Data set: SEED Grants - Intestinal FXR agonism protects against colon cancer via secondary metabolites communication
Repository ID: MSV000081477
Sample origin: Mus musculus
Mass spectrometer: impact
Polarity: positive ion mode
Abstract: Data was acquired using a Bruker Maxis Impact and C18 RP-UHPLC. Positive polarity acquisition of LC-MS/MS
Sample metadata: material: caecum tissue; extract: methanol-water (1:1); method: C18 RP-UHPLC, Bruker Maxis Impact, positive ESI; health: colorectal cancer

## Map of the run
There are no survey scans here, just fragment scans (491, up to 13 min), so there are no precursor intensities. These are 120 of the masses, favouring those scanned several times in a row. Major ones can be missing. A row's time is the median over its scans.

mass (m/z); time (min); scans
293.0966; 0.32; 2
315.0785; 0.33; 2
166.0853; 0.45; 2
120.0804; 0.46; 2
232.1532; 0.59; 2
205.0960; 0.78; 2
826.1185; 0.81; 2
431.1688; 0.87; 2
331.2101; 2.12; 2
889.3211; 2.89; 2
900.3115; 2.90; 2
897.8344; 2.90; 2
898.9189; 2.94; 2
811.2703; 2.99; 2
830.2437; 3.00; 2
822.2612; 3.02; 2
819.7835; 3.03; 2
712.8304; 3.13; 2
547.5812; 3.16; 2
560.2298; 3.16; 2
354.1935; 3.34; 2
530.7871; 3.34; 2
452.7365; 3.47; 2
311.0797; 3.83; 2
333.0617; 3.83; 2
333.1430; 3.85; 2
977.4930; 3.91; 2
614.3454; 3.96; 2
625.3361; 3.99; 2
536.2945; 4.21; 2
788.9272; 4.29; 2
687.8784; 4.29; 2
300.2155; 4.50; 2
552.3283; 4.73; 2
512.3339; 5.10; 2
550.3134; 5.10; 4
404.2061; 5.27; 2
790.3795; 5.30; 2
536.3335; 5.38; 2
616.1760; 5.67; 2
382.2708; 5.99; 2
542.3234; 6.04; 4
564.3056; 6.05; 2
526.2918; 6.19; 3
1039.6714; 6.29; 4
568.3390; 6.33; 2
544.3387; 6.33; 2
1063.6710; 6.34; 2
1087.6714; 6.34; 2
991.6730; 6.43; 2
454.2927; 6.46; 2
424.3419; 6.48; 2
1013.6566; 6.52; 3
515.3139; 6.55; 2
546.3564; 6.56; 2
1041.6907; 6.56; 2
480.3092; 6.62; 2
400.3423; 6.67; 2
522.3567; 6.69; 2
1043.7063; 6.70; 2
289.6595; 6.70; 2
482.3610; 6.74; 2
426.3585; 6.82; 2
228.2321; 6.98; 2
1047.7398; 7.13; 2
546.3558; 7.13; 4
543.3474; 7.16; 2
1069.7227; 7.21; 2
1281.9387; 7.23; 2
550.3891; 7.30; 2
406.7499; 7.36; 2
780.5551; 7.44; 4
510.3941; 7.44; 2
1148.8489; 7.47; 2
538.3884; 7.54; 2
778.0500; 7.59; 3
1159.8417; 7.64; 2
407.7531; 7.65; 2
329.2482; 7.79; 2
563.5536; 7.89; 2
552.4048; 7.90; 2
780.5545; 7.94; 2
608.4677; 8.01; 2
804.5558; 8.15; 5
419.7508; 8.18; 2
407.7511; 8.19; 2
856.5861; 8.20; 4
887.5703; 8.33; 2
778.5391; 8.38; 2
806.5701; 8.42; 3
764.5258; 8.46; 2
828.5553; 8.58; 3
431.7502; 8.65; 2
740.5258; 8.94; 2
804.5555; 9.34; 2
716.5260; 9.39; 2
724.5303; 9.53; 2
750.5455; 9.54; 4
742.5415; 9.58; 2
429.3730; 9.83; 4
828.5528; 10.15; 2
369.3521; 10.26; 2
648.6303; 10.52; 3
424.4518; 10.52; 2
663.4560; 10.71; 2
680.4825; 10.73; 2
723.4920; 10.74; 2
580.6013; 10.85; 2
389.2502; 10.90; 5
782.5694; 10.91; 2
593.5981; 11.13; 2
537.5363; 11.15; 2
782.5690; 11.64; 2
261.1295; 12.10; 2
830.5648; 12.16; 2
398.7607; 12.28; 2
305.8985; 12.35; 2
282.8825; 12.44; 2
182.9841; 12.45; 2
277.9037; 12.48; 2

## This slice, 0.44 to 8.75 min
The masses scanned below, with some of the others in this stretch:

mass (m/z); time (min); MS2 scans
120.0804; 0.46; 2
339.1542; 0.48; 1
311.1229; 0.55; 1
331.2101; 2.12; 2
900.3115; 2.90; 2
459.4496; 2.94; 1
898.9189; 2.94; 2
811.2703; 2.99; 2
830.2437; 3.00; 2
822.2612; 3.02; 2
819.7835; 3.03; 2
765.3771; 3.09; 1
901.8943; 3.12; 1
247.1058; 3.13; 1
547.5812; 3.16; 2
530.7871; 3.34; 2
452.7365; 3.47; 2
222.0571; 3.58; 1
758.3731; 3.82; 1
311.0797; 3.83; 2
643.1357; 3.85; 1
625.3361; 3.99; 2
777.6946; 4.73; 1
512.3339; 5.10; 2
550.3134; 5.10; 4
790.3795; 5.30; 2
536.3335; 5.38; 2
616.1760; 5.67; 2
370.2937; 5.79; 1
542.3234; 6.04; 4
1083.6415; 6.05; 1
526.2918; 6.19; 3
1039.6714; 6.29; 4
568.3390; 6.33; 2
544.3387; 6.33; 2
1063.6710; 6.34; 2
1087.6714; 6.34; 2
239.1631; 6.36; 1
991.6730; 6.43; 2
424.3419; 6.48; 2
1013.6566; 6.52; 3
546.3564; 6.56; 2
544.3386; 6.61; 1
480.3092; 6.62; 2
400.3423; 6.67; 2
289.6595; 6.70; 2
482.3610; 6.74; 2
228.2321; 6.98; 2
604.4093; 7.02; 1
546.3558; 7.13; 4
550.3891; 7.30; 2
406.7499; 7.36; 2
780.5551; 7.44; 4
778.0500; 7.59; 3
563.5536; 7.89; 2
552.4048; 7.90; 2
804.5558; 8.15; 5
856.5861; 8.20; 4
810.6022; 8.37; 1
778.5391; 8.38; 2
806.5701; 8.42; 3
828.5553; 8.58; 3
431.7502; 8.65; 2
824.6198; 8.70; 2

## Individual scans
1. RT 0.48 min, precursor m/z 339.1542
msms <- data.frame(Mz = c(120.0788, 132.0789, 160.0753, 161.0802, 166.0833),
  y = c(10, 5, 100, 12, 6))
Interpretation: Likely formula C16H22N2O6 ([M+H]+, ion C16H23N2O6+). Confidence 0.86.
Peak formulas, by exact mass: 160.0753 C10H10NO+ (C6H13NO5 lost); 132.0789 C9H10N+
Structure candidates for C16H22N2O6 [M+H]+, most likely first: OCC1OC(NCCc2c[nH]c3ccc(O)cc23)C(O)C(O)C1O (in silico), p=0.08; O=CC(NCCc1c[nH]c2ccc(O)cc12)C(O)C(O)C(O)CO (in silico), p=0.06; Desoxyfructo-serotonin, O=C(CNCCc1c[nH]c2ccc(O)cc12)C(O)C(O)C(O)CO, p=0.03; something else, p=0.83

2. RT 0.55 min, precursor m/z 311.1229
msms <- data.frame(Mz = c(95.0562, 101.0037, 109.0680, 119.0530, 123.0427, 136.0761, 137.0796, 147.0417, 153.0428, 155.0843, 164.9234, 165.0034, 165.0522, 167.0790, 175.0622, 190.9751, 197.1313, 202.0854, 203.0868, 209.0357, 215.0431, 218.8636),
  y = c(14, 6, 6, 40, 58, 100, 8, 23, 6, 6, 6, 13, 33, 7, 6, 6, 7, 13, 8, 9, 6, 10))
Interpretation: Likely formula C14H18N2O6 ([M+H]+, ion C14H19N2O6+). Confidence 0.93. Likely class: Carboxylic acids and derivatives.
Peak formulas, by exact mass: 215.0431 C11H7N2O3+; 202.0854 C12H12NO2+ (C2H7NO4 lost); 165.0522 C4H9N2O5+ (C10H10O lost); 155.0843 C12H11+ (C2H8N2O6 lost); 147.0417 C4H7N2O4+ (C10H12O2 lost); 136.0761 C8H10NO+ (C6H9NO5 lost); 123.0427 C7H7O2+ (C7H12N2O4 lost)
Structure candidates for C14H18N2O6 [M+H]+, most likely first: Glutamyltyrosine, NC(CCC(=O)NC(Cc1ccc(O)cc1)C(=O)O)C(=O)O, p=0.37; tyrosylglutamic acid, NC(Cc1ccc(O)cc1)C(=O)NC(CCC(=O)O)C(=O)O, p=0.07; alpha-Glutamyl-Tyrosine, NC(CCC(=O)O)C(=O)NC(Cc1ccc(O)cc1)C(=O)O, p=0.04; something else, p=0.52

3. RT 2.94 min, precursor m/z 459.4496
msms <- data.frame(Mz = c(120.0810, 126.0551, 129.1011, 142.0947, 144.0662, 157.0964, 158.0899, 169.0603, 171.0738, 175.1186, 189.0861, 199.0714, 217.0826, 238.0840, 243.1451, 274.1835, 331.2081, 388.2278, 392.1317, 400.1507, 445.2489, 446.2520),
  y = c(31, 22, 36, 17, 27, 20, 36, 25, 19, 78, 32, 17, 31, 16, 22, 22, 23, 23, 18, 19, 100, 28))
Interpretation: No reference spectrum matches. No formula scored well.

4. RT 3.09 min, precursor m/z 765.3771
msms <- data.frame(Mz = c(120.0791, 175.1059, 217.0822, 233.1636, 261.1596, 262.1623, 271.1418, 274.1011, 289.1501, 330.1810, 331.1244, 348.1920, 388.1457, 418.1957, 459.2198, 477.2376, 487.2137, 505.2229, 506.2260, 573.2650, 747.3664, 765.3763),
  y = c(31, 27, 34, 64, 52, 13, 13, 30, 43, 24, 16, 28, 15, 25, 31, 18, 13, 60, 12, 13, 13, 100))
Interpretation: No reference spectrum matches. No formula scored well. Losses from the precursor: H2O to 747.3664.

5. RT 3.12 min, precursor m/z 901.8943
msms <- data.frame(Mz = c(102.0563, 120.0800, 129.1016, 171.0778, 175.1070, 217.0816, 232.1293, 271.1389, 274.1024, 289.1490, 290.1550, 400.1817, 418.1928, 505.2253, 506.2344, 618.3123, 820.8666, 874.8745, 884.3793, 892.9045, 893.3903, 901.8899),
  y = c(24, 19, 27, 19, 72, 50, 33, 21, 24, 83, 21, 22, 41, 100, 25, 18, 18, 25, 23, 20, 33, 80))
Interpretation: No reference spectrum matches. No formula scored well. Losses from the precursor: HCN to 874.8745. Small ions: 102.0563 C4H8NO2+.

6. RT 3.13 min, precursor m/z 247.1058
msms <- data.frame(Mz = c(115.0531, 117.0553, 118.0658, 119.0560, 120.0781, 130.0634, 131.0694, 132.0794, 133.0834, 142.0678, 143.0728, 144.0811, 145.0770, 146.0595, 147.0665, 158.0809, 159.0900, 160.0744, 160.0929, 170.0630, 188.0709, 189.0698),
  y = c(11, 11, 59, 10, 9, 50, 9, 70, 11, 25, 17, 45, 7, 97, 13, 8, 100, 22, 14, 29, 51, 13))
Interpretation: Neutral formula C13H14N2O3 ([M+H]+); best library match N-Acetyltryptophan, SMILES CC(O)=NC(Cc1c[nH]c2ccccc12)C(=O)O. Class: Organic acids and derivatives > Carboxylic acids and derivatives.
Peak formulas, by exact mass: 188.0709 C11H10NO2+ from *C(Cc1c[nH]c2ccccc12)C(=O)O; 160.0744 C10H10NO+ (C3H5NO2 lost); 159.0900 C10H11N2+ tryptophan immonium; 158.0809 C7H12NO3+ (C6H3N lost); 146.0595 C9H8NO+ (C4H7NO2 lost); 144.0811 C10H10N+ (C3H5NO3 lost); 132.0794 C9H10N+ from *Cc1c[nH]c2ccccc12; 130.0634 C9H8N+ indolylmethyl (quinolinium); 118.0658 C8H8N+ from *c1c[nH]c2ccccc12; 117.0553 C5H9O3+ (C8H6N2 lost); 115.0531 C9H7+ (C4H8N2O3 lost)

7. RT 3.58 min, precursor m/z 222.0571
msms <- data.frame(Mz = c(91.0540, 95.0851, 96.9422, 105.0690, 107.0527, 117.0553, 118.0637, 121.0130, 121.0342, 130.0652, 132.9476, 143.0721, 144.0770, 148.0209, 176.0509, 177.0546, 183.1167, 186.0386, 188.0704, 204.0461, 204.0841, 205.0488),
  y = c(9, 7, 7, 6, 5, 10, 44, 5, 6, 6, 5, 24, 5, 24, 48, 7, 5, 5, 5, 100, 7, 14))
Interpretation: Likely formula C11H11NO2S ([M+H]+, ion C11H12NO2S+). Confidence 0.94.
Peak formulas, by exact mass: 204.0461 C11H10NOS+ (H2O lost); 188.0704 C11H10NO2+ (H2S lost); 186.0386 C11H8NS+ (2 H2O lost); 176.0509 C10H10NS+ (CH2O2 lost); 148.0209 C8H6NS+ (C3H6O2 lost); 130.0652 C9H8N+ (C2H4O2S lost); 118.0637 C8H8N+ (C3H4O2S lost); 105.0690 C8H9+ (C3H3NO2S lost); 91.0540 C7H7+ (C4H5NO2S lost)
Structure candidates for C11H11NO2S [M+H]+, most likely first: 3-(2-sulfanylidene-1,3-dihydroindol-3-yl)propanoic acid, O=C(O)CCC1C(=S)Nc2ccccc21, p=0.10; something else, p=0.90

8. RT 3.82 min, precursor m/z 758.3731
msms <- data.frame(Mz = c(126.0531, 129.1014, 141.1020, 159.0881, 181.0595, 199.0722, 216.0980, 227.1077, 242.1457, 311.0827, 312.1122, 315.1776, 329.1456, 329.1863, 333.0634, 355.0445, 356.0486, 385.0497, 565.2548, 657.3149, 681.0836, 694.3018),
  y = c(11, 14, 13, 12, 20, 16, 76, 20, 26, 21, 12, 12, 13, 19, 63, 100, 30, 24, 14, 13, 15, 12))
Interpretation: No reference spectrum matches. No formula scored well.

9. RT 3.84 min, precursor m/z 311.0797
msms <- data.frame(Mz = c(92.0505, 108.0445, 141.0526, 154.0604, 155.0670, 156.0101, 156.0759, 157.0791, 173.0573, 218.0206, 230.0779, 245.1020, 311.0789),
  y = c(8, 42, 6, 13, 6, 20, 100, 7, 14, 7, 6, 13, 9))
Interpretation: Composition C12H15N4O4S+; not identified further. Confidence 1.00. Likely class: Benzene and substituted derivatives.
Peak formulas, by exact mass: 311.0789 C12H15N4O4S+ precursor; 245.1020 C12H13N4O2+ (H2O2S lost); 173.0573 C6H9N2O4+ (C6H6N2S lost); 156.0759 C6H10N3O2+ (C6H5NO2S lost); 154.0604 C6H8N3O2+ (C6H7NO2S lost); 108.0445 C6H6NO+; 92.0505 C6H6N+

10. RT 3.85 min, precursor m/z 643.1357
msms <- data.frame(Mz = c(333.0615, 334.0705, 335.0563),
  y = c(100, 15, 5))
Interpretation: Composition C24H28N8NaO8S2+; not identified further. Confidence 0.98.

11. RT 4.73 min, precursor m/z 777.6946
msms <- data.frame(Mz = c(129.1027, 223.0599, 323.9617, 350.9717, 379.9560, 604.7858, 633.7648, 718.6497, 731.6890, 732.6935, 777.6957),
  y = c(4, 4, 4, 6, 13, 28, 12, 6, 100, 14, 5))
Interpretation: Composition C47H94NaO6+; not identified further. Confidence 0.92. Likely class: Carboxylic acids and derivatives.
Peak formulas, by exact mass: 777.6957 C47H94NaO6+ precursor; 731.6890 C46H92NaO4+ (CH2O2 lost)

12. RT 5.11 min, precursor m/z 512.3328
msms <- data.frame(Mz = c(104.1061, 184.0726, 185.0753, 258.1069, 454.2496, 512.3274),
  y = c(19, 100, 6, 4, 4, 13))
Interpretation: Likely formula C24H50NO8P ([M+H]+, ion C24H51NO8P+). Confidence 0.93. Likely class: Glycerophospholipids.
Peak formulas, by exact mass: 104.1061 C5H14NO+

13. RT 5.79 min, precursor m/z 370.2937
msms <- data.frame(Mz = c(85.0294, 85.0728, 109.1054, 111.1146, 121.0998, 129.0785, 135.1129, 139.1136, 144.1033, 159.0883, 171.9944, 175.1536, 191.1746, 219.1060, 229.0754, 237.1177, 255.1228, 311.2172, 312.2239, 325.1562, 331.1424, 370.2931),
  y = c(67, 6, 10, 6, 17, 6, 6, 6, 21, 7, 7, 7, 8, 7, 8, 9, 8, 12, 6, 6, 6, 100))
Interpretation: acylcarnitine; CAR 14:1; C21H39NO4; [M+H]+. Double-bond position and branching are not determined.
Peak formulas, by exact mass: 370.2931 C21H40NO4+ precursor; 144.1033 C7H14NO2+; 121.0998 C9H13+; 85.0294 C4H5O2+

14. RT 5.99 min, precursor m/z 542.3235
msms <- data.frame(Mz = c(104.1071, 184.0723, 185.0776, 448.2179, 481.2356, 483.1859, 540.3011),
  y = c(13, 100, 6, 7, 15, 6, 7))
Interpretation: lysophosphatidylcholine; LPC 20:5; C28H48NO7P; [M+H]+.
Peak formulas, by exact mass: 104.1071 C5H14NO+

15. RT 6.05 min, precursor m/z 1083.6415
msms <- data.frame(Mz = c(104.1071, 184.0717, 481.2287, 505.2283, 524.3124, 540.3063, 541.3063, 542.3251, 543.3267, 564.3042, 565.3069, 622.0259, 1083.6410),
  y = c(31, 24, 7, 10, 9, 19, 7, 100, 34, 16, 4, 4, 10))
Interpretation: Elutes with scan 14, and the two masses fit one molecule, C28H48NO7P, as [M+H]+ there and [2M+H]+ here. The ion is then C56H97N2O14P2+.

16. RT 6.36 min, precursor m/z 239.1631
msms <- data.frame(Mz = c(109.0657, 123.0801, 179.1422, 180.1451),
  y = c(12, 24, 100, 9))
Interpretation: Likely formula C14H22O3 ([M+H]+, ion C14H23O3+). Confidence 0.98.
Peak formulas, by exact mass: 179.1422 C12H19O+ (C2H4O2 lost); 123.0801 C8H11O+ (C6H12O2 lost); 109.0657 C7H9O+ (C7H14O2 lost)
Structure candidates for C14H22O3 [M+H]+, most likely first: 3,4-Dimethyl-5-pentyl-2-furanpropanoic acid, CCCCCc1oc(CCC(=O)O)c(C)c1C, p=0.25; something else, p=0.75

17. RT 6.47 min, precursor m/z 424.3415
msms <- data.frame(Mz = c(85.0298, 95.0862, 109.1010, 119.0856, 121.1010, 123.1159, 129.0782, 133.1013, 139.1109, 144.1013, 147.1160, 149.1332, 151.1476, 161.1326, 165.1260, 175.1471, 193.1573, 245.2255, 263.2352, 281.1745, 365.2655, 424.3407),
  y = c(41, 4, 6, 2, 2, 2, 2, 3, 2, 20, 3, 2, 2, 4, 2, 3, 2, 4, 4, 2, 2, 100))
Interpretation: Lipid CAR 18:2 (C25H46NO4, [M]+); chains and positions are not fixed. Confidence 0.91.
Peak formulas, by exact mass: 424.3407 C25H46NO4+ precursor; 365.2655 C22H37O4+ (C3H9N lost); 281.1745 C16H25O4+ (C9H21N lost); 263.2352 C18H31O+ (C7H15NO3 lost); 245.2255 C18H29+ (C7H17NO4 lost); 193.1573 C13H21O+; 175.1471 C13H19+; 165.1260 C11H17O+; 161.1326 C12H17+; 151.1476 C11H19+; 149.1332 C11H17+; 147.1160 C11H15+; 144.1013 C7H14NO2+; 139.1109 C9H15O+; 133.1013 C10H13+; 123.1159 C9H15+; 121.1010 C9H13+; 119.0856 C9H11+; 109.1010 C8H13+; 95.0862 C7H11+; 85.0298 C4H5O2+

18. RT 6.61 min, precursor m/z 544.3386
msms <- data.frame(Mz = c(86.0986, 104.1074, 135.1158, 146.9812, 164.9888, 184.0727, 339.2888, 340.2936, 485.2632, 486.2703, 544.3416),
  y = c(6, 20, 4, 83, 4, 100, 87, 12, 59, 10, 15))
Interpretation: Composition C26H52NNaO7P+; not identified further. Confidence 0.95. Likely class: Glycerophospholipids.
Peak formulas, by exact mass: 544.3416 C26H52NNaO7P+ precursor; 485.2632 C23H43NaO7P+ (C3H9N lost); 146.9812 C2H5NaO4P+; 104.1074 C5H14NO+

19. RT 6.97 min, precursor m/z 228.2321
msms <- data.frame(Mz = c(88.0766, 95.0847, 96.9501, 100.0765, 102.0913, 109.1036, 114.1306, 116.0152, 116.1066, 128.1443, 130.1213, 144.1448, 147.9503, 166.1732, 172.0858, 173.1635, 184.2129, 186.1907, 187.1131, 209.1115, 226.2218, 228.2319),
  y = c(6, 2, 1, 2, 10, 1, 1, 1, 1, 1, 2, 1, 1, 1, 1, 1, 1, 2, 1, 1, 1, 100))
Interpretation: Composition C14H30NO+; not identified further. Confidence 0.90.
Peak formulas, by exact mass: 228.2319 C14H30NO+ precursor; 130.1213 C7H16NO+ (C7H14 lost); 128.1443 C8H18N+ (C6H12O lost); 116.1066 C6H14NO+ (C8H16 lost); 102.0913 C5H12NO+ (C9H18 lost); 100.0765 C5H10NO+ (C9H20 lost); 95.0847 C7H11+; 88.0766 C4H10NO+ (C10H20 lost)
Structure candidates for C14H29NO [M+H]+, most likely first: NN-Dimethyllauramide, CCCCCCCCCCCC(=O)N(C)C, p=0.13; N-heptylheptanamide, CCCCCCCNC(=O)CCCCCC, p=0.08; Tetradecanamide, CCCCCCCCCCCCCC(N)=O, p=0.07; something else, p=0.72

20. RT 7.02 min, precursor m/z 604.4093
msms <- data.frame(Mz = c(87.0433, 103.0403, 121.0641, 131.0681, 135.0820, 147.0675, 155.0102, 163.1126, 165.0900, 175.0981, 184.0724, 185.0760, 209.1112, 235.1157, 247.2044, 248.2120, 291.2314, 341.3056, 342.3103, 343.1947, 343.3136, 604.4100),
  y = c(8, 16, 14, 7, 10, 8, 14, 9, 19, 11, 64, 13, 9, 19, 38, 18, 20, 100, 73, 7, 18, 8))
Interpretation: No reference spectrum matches. No formula scored well. Small ions: 87.0433 C4H7O2+.

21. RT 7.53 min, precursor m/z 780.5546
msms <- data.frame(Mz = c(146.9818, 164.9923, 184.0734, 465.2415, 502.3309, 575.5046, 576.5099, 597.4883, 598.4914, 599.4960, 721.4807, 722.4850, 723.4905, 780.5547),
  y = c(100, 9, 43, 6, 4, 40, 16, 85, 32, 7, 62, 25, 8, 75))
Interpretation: Composition C42H80NNaO8P+; not identified further. Confidence 0.99. Likely class: Glycerophospholipids.
Peak formulas, by exact mass: 780.5547 C42H80NNaO8P+ precursor; 721.4807 C39H71NaO8P+ (C3H9N lost); 164.9923 C2H7NaO5P+; 146.9818 C2H5NaO4P+

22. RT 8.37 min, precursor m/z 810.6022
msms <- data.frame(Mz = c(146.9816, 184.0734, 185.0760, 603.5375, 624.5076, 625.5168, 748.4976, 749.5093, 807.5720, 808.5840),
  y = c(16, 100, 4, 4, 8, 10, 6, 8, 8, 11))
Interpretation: Likely formula C46H84NO8P ([M+H]+, ion C46H85NO8P+). Confidence 0.93. Likely class: Glycerophospholipids.
Peak formulas, by exact mass: 624.5076 C37H71NO4P+ (C9H14O4 lost); 603.5375 C39H71O4+

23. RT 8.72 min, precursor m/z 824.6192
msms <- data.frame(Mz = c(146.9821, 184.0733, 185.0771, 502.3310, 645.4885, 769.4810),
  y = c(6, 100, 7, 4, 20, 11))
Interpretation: Likely formula C47H86NO8P ([M+H]+, ion C47H87NO8P+). Confidence 0.92. Likely class: Glycerophospholipids.
Peak formulas, by exact mass: 645.4885 C36H70O7P+ (C11H17NO lost)

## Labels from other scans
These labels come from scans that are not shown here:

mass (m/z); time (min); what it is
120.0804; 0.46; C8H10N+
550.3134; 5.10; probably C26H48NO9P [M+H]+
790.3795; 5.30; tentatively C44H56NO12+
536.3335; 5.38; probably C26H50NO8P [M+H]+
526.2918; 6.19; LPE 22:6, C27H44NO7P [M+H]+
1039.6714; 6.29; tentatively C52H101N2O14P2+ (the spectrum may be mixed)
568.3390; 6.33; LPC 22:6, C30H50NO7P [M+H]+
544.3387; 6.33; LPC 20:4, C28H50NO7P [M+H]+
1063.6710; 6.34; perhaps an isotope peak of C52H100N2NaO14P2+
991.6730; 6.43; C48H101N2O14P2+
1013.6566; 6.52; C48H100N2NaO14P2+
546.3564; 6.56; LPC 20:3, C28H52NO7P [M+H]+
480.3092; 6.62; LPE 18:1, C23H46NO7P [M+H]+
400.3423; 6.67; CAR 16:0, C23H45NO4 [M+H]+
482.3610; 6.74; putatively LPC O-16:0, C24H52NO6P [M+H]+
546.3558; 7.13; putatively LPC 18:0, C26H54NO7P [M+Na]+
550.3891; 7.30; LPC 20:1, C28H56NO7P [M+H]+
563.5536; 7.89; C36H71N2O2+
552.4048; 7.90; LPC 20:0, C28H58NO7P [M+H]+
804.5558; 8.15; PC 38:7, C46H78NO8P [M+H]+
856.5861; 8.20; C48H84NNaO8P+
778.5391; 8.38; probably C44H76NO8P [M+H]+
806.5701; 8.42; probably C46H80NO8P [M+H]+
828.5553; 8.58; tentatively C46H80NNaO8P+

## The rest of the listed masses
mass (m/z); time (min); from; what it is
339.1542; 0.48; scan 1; probably C16H22N2O6 [M+H]+
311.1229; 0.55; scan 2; probably C14H18N2O6 [M+H]+
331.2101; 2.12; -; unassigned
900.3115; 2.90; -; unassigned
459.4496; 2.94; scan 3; unassigned
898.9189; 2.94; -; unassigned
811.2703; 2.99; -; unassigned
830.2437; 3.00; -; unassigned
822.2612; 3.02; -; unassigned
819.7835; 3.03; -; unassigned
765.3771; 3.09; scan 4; unassigned
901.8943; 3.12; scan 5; unassigned
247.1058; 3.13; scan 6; putatively N-Acetyltryptophan, C13H14N2O3 [M+H]+
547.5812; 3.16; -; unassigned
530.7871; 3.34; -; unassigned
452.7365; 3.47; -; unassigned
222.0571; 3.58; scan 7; probably C11H11NO2S [M+H]+
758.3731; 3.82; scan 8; unassigned
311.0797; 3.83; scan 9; C12H15N4O4S+
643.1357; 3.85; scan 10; C24H28N8NaO8S2+
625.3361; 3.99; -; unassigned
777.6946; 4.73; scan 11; C47H94NaO6+
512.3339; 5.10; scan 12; probably C24H50NO8P [M+H]+
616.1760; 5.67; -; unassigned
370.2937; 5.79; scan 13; CAR 14:1, C21H39NO4 [M+H]+
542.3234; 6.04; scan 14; LPC 20:5, C28H48NO7P [M+H]+
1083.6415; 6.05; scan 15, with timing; probably [2M+H]+ of the molecule that gives 542.3234 (LPC 20:5)
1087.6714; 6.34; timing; probably [2M+H]+ of the molecule that gives 544.3387 (LPC 20:4)
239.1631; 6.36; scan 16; probably C14H22O3 [M+H]+
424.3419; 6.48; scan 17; CAR 18:2, C25H46NO4 [M]+
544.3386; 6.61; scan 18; C26H52NNaO7P+
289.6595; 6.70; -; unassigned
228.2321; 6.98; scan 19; C14H30NO+
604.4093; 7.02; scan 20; unassigned
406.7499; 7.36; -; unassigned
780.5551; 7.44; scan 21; C42H80NNaO8P+
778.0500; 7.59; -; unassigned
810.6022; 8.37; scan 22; probably C46H84NO8P [M+H]+
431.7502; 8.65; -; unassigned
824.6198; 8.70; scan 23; probably C47H86NO8P [M+H]+

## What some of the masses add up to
- At 6.04 min, 2 masses probably come from one molecule, LPC 20:5 (C28H48NO7P): 542.3234 [M+H]+ and 1083.6415 [2M+H]+.
- At 6.33 min, 2 masses probably come from one molecule, LPC 20:4 (C28H50NO7P): 544.3387 [M+H]+ and 1087.6714 [2M+H]+.